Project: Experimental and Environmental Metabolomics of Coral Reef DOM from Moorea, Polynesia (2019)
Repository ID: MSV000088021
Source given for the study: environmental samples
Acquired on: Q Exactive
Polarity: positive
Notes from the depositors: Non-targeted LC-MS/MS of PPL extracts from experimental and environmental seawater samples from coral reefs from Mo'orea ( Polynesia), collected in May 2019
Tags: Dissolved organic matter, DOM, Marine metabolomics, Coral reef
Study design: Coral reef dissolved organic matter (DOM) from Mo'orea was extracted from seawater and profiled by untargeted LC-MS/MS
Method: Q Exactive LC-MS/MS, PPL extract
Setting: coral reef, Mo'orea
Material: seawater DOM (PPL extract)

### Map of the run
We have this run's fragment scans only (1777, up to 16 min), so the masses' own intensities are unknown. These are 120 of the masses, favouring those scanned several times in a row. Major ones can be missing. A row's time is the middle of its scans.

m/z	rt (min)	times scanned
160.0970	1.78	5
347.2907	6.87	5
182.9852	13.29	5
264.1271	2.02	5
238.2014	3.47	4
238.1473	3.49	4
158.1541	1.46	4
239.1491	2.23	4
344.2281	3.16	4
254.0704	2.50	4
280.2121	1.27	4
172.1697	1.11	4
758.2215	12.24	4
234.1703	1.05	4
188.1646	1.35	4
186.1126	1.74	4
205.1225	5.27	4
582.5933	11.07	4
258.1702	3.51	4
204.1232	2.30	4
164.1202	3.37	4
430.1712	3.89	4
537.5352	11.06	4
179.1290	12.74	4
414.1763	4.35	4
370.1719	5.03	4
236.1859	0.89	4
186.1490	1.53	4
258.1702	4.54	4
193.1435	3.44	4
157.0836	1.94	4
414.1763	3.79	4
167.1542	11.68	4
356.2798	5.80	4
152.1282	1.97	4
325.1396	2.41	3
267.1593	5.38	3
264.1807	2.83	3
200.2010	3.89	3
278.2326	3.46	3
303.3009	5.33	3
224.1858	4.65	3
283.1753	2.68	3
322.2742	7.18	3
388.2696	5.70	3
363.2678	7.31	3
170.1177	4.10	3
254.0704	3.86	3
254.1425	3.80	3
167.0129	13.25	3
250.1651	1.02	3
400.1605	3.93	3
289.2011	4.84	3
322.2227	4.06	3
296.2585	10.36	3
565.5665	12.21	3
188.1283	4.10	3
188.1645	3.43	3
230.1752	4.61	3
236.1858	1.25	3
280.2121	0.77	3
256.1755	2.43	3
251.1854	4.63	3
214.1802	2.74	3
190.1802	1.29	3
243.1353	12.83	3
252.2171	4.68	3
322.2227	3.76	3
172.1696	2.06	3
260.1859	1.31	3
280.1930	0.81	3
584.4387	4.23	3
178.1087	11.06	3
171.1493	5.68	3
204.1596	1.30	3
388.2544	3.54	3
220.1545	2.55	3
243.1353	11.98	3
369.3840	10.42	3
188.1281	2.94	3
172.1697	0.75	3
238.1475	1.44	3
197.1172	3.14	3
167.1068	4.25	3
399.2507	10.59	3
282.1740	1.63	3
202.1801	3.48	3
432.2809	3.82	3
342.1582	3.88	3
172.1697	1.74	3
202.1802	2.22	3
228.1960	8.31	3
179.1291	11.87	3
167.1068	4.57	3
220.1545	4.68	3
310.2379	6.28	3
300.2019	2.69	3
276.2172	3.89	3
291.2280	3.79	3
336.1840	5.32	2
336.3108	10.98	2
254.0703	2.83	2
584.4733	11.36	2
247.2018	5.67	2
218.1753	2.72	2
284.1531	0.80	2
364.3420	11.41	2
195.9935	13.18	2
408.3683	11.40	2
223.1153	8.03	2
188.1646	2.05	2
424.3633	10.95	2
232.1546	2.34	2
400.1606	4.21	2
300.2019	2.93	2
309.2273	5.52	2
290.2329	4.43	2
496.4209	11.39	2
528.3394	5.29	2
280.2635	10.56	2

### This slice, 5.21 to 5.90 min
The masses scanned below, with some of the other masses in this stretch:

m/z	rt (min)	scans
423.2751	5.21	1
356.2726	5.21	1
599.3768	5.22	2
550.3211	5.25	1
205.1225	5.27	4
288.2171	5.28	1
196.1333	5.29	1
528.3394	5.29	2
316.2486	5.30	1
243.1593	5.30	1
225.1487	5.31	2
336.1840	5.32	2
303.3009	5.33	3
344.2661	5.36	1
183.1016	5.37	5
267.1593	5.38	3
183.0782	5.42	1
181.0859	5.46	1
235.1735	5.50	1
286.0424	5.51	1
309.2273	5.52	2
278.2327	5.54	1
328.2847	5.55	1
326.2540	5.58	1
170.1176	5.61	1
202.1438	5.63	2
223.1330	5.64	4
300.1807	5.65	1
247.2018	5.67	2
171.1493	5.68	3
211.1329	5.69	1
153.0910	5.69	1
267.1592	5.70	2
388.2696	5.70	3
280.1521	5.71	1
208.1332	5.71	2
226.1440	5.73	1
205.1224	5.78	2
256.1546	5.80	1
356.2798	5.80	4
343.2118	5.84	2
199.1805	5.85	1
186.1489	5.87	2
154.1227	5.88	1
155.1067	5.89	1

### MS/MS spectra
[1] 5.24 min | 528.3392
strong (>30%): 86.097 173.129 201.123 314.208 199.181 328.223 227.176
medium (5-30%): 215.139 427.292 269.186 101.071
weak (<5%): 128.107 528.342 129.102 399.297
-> Ion C25H46N5O7+, likely [M+H]+ of C25H45N5O7; structure open. Class: Carboxylic acids and derivatives.
Annotated peaks: 86.097 = C5H12N+; 101.071 = C4H9N2O+; 173.129 = C8H17N2O2+; 199.181 = C11H23N2O+; 201.123 = C9H17N2O3+; 215.139 = C10H19N2O3+; 227.176 = C12H23N2O2+; 269.186 = C14H25N2O3+; 314.208 = C15H28N3O4+; 328.223 = C16H30N3O4+; 427.292 = C21H39N4O5+; 528.342 = C25H46N5O7+ precursor

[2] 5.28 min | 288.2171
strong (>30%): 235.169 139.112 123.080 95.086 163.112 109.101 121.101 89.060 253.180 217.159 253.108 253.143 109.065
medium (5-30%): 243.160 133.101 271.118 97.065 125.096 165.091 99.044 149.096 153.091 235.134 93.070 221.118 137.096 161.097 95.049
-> Ion C15H30NO4+, likely [M+NH4]+ of C15H26O4; structure open.
Annotated peaks: 93.070 = C7H9+; 95.049 = C6H7O+; 95.086 = C7H11+; 97.065 = C6H9O+; 99.044 = C5H7O2+; 109.065 = C7H9O+; 109.101 = C8H13+; 121.101 = C9H13+; 123.080 = C8H11O+; 125.096 = C8H13O+; 133.101 = C10H13+; 137.096 = C9H13O+; 139.112 = C9H15O+; 149.096 = C10H13O+; 153.091 = C9H13O2+; 217.159 = C15H21O+; 235.169 = C15H23O2+ loss of 2 H2O + NH3; 243.160 = C13H23O4+ loss of C2H7N; 253.180 = C15H25O3+ loss of H2O + NH3

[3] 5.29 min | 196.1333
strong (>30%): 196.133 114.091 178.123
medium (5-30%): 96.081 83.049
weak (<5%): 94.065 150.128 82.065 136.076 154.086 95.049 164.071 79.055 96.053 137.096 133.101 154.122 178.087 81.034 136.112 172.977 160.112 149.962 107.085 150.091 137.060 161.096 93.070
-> Composition C11H18NO2+; not identified further.
Annotated peaks: 79.055 = C6H7+; 82.065 = C5H8N+; 83.049 = C5H7O+; 94.065 = C6H8N+; 95.049 = C6H7O+; 96.081 = C6H10N+; 114.091 = C6H12NO+ loss of C5H6O; 136.076 = C8H10NO+ loss of C3H8O; 150.128 = C10H16N+ loss of CH2O2; 154.086 = C8H12NO2+ loss of C3H6; 178.123 = C11H16NO+ loss of H2O; 196.133 = C11H18NO2+ precursor

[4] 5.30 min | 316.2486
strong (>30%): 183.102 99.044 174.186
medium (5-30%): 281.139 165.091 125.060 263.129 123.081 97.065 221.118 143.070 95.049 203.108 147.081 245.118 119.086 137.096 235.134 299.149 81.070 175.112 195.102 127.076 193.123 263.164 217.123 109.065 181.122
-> Tentative composition C17H34NO4+. This spectrum alone may not be enough to confirm it.
Annotated peaks: 81.070 = C6H9+; 95.049 = C6H7O+; 97.065 = C6H9O+; 99.044 = C5H7O2+; 109.065 = C7H9O+; 119.086 = C9H11+; 123.081 = C8H11O+; 125.060 = C7H9O2+; 127.076 = C7H11O2+; 137.096 = C9H13O+; 143.070 = C7H11O3+; 147.081 = C10H11O+; 165.091 = C10H13O2+; 174.186 = C10H24NO+

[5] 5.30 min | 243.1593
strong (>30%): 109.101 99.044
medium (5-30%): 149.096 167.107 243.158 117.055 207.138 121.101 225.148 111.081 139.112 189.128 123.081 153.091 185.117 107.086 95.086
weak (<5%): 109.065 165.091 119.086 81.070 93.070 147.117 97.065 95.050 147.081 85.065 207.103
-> Composition C13H23O4+; not identified further.
Annotated peaks: 95.086 = C7H11+; 99.044 = C5H7O2+; 107.086 = C8H11+; 109.065 = C7H9O+; 109.101 = C8H13+; 111.081 = C7H11O+; 117.055 = C5H9O3+; 121.101 = C9H13+; 123.081 = C8H11O+; 139.112 = C9H15O+; 149.096 = C10H13O+; 153.091 = C9H13O2+ loss of C4H10O2; 165.091 = C10H13O2+; 167.107 = C10H15O2+ loss of C3H8O2; 185.117 = C10H17O3+ loss of C3H6O; 189.128 = C13H17O+ loss of 3 H2O; 207.138 = C13H19O2+ loss of 2 H2O; 225.148 = C13H21O3+ loss of H2O; 243.158 = C13H23O4+ precursor

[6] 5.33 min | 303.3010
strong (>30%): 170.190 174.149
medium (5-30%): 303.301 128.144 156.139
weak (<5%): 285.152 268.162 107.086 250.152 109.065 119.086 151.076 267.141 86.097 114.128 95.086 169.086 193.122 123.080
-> Ion C17H39N2O2+, likely [M+H]+ of C17H38N2O2; structure open. Class: Organonitrogen compounds.
Chance of each structure for C17H38N2O2 [M+H]+: CCCCN(CCCC)CC(C)N(CC(C)O)CC(C)O 11%; CCCCN(CCCC)C(C)CN(CC(C)O)CC(C)O 3%; CCCCN(CCCC)C(CC)N(CC(C)O)CC(C)O (in silico) 3%; CCCCN(CCCC)CCCN(CC(C)O)CC(C)O 3%; not listed 80%
Annotated peaks: 128.144 = C8H18N+; 156.139 = C9H18NO+; 170.190 = C11H24N+; 174.149 = C9H20NO2+; 303.301 = C17H39N2O2+ precursor

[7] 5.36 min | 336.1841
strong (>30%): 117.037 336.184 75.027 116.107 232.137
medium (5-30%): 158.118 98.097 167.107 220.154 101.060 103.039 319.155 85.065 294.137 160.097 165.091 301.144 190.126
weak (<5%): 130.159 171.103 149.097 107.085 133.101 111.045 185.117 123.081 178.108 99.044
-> Tentative composition C15H30NO5S+.
Annotated peaks: 75.027 = C3H7S+; 85.065 = C5H9O+; 98.097 = C6H12N+; 101.060 = C5H9O2+; 103.039 = C4H7O3+; 116.107 = C6H14NO+; 117.037 = C5H9OS+; 130.159 = C8H20N+; 149.097 = C10H13O+; 158.118 = C8H16NO2+; 160.097 = C7H14NO3+; 165.091 = C10H13O2+; 167.107 = C10H15O2+; 171.103 = C9H15O3+; 190.126 = C9H20NOS+; 220.154 = C10H22NO4+; 232.137 = C11H22NO2S+; 294.137 = C12H24NO5S+ loss of C3H6; 336.184 = C15H30NO5S+ precursor

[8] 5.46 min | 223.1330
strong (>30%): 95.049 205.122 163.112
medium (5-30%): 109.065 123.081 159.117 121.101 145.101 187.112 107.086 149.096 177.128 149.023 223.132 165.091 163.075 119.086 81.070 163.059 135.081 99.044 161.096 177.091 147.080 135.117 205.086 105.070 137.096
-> Composition C13H19O3+; not identified further.
Annotated peaks: 81.070 = C6H9+; 95.049 = C6H7O+; 99.044 = C5H7O2+; 105.070 = C8H9+; 107.086 = C8H11+; 109.065 = C7H9O+; 119.086 = C9H11+; 121.101 = C9H13+; 123.081 = C8H11O+; 135.081 = C9H11O+ loss of C4H8O2; 135.117 = C10H15+ loss of C3H4O3; 137.096 = C9H13O+ loss of C4H6O2; 145.101 = C11H13+ loss of C2H6O3; 147.080 = C10H11O+ loss of C3H8O2; 149.096 = C10H13O+ loss of C3H6O2; 159.117 = C12H15+ loss of CH2O2 + H2O; 161.096 = C11H13O+ loss of C2H6O2; 163.075 = C10H11O2+ loss of C3H8O; 163.112 = C11H15O+ loss of C2H4O2; 165.091 = C10H13O2+ loss of C3H6O; 177.091 = C11H13O2+ loss of C2H6O; 177.128 = C12H17O+ loss of CH2O2; 187.112 = C13H15O+ loss of 2 H2O; 205.122 = C13H17O2+ loss of H2O; 223.132 = C13H19O3+ precursor

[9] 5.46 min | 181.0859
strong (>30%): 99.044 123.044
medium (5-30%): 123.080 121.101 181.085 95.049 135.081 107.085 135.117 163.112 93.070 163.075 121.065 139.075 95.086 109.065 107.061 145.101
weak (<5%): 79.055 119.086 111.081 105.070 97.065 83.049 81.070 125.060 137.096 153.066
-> Composition C10H13O3+; not identified further.
Annotated peaks: 79.055 = C6H7+; 93.070 = C7H9+ loss of C3H4O3; 95.049 = C6H7O+ loss of C4H6O2; 95.086 = C7H11+ loss of C3H2O3; 99.044 = C5H7O2+ loss of C5H6O; 105.070 = C8H9+ loss of C2H4O3; 107.085 = C8H11+ loss of C2H2O3; 109.065 = C7H9O+ loss of C3H4O2; 111.081 = C7H11O+ loss of C3H2O2; 119.086 = C9H11+ loss of CH2O3; 121.065 = C8H9O+ loss of C2H4O2; 123.044 = C7H7O2+ loss of C3H6O; 123.080 = C8H11O+ loss of C2H2O2; 135.081 = C9H11O+ loss of CH2O2; 139.075 = C8H11O2+ loss of C2H2O; 163.075 = C10H11O2+ loss of H2O; 181.085 = C10H13O3+ precursor

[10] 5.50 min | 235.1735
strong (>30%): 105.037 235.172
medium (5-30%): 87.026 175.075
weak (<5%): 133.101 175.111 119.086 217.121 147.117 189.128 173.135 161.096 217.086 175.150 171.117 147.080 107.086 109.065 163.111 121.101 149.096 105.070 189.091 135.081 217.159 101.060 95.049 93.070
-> Tentative composition C12H27O2S+. This spectrum alone may not be enough to confirm it.
Annotated peaks: 87.026 = C4H7S+; 105.037 = C4H9OS+; 235.172 = C12H27O2S+ precursor

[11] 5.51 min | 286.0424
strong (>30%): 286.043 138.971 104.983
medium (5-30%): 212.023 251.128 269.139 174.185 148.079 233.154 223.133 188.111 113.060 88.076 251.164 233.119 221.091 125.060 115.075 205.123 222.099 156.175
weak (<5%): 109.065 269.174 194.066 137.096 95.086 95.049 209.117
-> Fragments with one fitting formula: 95.049 C6H7O+.

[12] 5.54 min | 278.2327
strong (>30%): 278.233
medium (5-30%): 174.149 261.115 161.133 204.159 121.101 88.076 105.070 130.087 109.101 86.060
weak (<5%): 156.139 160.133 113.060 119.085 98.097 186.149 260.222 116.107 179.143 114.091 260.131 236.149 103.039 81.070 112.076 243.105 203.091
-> Ion C14H32NO4+, likely [M+H]+ of C14H31NO4; structure open.
Chance of each structure for C14H31NO4 [M+H]+: 1-butoxy-3-[(3-butoxy-2-hydroxypropyl)amino]propan-2-ol, CCCCOCC(O)CNCC(O)COCCCC 27%; not listed 73%
Annotated peaks: 81.070 = C6H9+; 86.060 = C4H8NO+; 88.076 = C4H10NO+; 98.097 = C6H12N+; 103.039 = C4H7O3+; 105.070 = C8H9+; 109.101 = C8H13+; 112.076 = C6H10NO+; 113.060 = C6H9O2+; 114.091 = C6H12NO+; 116.107 = C6H14NO+; 119.085 = C9H11+; 121.101 = C9H13+; 130.087 = C6H12NO2+; 160.133 = C8H18NO2+; 161.133 = C12H17+; 174.149 = C9H20NO2+; 179.143 = C12H19O+; 204.159 = C10H22NO3+ loss of C4H10O; 260.222 = C14H30NO3+ loss of H2O; 278.233 = C14H32NO4+ precursor

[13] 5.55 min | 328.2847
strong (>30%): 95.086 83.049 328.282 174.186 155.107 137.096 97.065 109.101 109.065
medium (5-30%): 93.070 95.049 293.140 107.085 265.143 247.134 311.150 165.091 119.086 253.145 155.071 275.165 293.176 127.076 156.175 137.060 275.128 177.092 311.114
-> Formula candidates: C19H38NO3+ 0.67. The first would be C19H37NO3 as [M+H]+. Assuming C19H38NO3+: fragment formulas: 174.186 C10H24NO+, 165.091 C10H13O2+, 156.175 C10H22N+, 155.107 C9H15O2+, 155.071 C8H11O3+, 137.096 C9H13O+, 137.060 C8H9O2+, 127.076 C7H11O2+, 119.086 C9H11+, 109.101 C8H13+, 109.065 C7H9O+, 107.085 C8H11+, 97.065 C6H9O+, 95.086 C7H11+, 95.049 C6H7O+, 93.070 C7H9+, 83.049 C5H7O+.

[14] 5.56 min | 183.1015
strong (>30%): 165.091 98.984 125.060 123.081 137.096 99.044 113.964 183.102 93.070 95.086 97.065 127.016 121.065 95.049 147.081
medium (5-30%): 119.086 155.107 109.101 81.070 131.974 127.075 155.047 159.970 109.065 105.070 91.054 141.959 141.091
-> Ion C10H15O3+, likely [M+H]+ of C10H14O3; structure open.
Annotated peaks: 81.070 = C6H9+; 91.054 = C7H7+ loss of C3H8O3; 93.070 = C7H9+ loss of C3H6O3; 95.049 = C6H7O+ loss of C4H8O2; 95.086 = C7H11+ loss of C3H4O3; 97.065 = C6H9O+ loss of C4H6O2; 99.044 = C5H7O2+ loss of C5H8O; 105.070 = C8H9+ loss of C2H6O3; 109.065 = C7H9O+ loss of C3H6O2; 109.101 = C8H13+ loss of C2H2O3; 119.086 = C9H11+ loss of CH2O2 + H2O; 121.065 = C8H9O+ loss of C2H6O2; 123.081 = C8H11O+ loss of C2H4O2; 125.060 = C7H9O2+ loss of C3H6O; 127.075 = C7H11O2+ loss of C3H4O; 137.096 = C9H13O+ loss of CH2O2; 141.091 = C8H13O2+ loss of C2H2O; 147.081 = C10H11O+ loss of 2 H2O; 155.107 = C9H15O2+ loss of CO; 165.091 = C10H13O2+ loss of H2O; 183.102 = C10H15O3+ precursor

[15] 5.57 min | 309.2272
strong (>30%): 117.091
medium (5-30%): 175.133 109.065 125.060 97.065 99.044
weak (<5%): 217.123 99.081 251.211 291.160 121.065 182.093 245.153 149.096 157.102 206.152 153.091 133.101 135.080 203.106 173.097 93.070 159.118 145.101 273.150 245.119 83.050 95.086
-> Ion C15H33O6+, likely [M+H]+ of C15H32O6; structure open.
Annotated peaks: 97.065 = C6H9O+; 99.044 = C5H7O2+; 99.081 = C6H11O+; 109.065 = C7H9O+; 117.091 = C6H13O2+; 121.065 = C8H9O+; 125.060 = C7H9O2+; 149.096 = C10H13O+; 153.091 = C9H13O2+; 157.102 = C12H13+; 175.133 = C9H19O3+

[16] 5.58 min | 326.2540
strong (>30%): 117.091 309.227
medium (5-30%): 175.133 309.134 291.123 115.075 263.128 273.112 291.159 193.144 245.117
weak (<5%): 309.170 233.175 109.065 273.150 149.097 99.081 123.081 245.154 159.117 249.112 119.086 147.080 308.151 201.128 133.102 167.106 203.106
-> Elutes with scan 15, and together they fit one molecule, C15H32O6, as [M+H]+ there and [M+NH4]+ here. The ion is then C15H36NO6+.
Annotated peaks: 99.081 = C6H11O+; 109.065 = C7H9O+; 115.075 = C6H11O2+; 117.091 = C6H13O2+; 149.097 = C10H13O+; 175.133 = C9H19O3+; 193.144 = C9H21O4+; 233.175 = C12H25O4+; 309.227 = C15H33O6+ loss of NH3

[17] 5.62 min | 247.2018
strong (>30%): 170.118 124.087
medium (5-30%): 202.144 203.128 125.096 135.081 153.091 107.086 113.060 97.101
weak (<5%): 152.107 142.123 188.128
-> Tentative composition C12H27N2O3+.
Annotated peaks: 97.101 = C7H13+; 107.086 = C8H11+; 113.060 = C6H9O2+; 125.096 = C8H13O+; 135.081 = C9H11O+; 152.107 = C9H14NO+; 170.118 = C9H16NO2+; 202.144 = C10H20NO3+ loss of C2H7N

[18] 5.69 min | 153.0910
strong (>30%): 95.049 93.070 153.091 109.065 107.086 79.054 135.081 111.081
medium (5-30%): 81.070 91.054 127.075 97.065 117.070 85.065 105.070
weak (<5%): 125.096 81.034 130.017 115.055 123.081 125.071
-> Composition C9H13O2+; not identified further.
Annotated peaks: 79.054 = C6H7+ loss of C3H6O2; 81.070 = C6H9+ loss of C3H4O2; 85.065 = C5H9O+ loss of C4H4O; 91.054 = C7H7+ loss of C2H6O2; 93.070 = C7H9+ loss of C2H4O2; 95.049 = C6H7O+ loss of C3H6O; 97.065 = C6H9O+ loss of C3H4O; 105.070 = C8H9+ loss of CH4O2; 107.086 = C8H11+ loss of CH2O2; 109.065 = C7H9O+ loss of C2H4O; 111.081 = C7H11O+ loss of C2H2O; 117.070 = C9H9+ loss of 2 H2O; 125.096 = C8H13O+ loss of CO; 127.075 = C7H11O2+ loss of C2H2; 135.081 = C9H11O+ loss of H2O; 153.091 = C9H13O2+ precursor

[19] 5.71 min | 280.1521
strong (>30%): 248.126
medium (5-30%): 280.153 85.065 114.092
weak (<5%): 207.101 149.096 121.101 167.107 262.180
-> Composition C13H23NNaO4+; not identified further. Another ion of the same compound would help confirm this.
Annotated peaks: 85.065 = C5H9O+; 114.092 = C6H12NO+; 207.101 = C12H15O3+; 248.126 = C12H19NNaO3+ loss of CH4O; 280.153 = C13H23NNaO4+ precursor

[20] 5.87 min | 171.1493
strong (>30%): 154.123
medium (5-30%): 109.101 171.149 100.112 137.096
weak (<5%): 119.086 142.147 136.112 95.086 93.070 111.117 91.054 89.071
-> Ion C9H19N2O+, likely [M+H]+ of C9H18N2O; structure open.
Chance of each structure for C9H18N2O [M+H]+: 2-[1-(aminomethyl)cyclohexyl]acetamide, NCC1(CC(N)=O)CCCCC1 18%; 7-(3-aminopropyl)azepan-2-one, NCCCC1CCCCC(=O)N1 3%; not listed 79%
Annotated peaks: 100.112 = C6H14N+ loss of C3H5NO; 109.101 = C8H13+ loss of CH6N2O; 154.123 = C9H16NO+ loss of NH3; 171.149 = C9H19N2O+ precursor

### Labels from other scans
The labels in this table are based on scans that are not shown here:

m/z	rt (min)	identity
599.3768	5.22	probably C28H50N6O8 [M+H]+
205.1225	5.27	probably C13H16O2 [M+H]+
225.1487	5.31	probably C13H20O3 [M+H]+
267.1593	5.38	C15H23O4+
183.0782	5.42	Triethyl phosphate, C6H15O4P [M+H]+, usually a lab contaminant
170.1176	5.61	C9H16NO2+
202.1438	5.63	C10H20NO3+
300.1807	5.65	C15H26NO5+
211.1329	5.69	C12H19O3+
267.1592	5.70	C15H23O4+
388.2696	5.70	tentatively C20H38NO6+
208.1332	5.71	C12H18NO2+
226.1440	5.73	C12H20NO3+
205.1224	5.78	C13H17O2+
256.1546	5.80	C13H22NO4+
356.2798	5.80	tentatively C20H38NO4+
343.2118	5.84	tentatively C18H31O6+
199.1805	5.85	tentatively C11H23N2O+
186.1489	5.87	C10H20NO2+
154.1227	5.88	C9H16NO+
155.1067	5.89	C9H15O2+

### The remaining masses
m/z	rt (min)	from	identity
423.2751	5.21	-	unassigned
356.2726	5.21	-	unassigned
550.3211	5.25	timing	probably [M+Na]+ of the molecule that gives 528.3394 (C25H45N5O7)
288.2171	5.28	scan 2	probably C15H26O4 [M+NH4]+
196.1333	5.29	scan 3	C11H18NO2+
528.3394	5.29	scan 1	probably C25H45N5O7 [M+H]+
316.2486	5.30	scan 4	tentatively C17H34NO4+
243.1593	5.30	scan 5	C13H23O4+
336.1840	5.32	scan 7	tentatively C15H30NO5S+
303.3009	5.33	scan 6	probably C17H38N2O2 [M+H]+
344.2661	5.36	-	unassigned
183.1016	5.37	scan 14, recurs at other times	probably C10H14O3 [M+H]+ (perhaps background, or a peak's tail)
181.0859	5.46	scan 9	C10H13O3+
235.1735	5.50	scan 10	tentatively C12H27O2S+
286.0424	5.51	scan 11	unassigned
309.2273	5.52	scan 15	probably C15H32O6 [M+H]+
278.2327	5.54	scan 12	probably C14H31NO4 [M+H]+
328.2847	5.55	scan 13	unassigned
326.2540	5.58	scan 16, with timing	probably [M+NH4]+ of the molecule that gives 309.2273 (C15H32O6)
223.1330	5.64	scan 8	C13H19O3+
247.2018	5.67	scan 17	tentatively C12H27N2O3+
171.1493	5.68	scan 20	probably C9H18N2O [M+H]+
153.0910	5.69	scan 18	C9H13O2+
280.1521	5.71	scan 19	probably C13H23NNaO4+

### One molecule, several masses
- At 5.29 min, 2 masses probably come from one molecule, C25H45N5O7: 528.3394 [M+H]+ and 550.3211 [M+Na]+.
- At 5.52 min, 2 masses probably come from one molecule, C15H32O6: 309.2273 [M+H]+ and 326.2540 [M+NH4]+.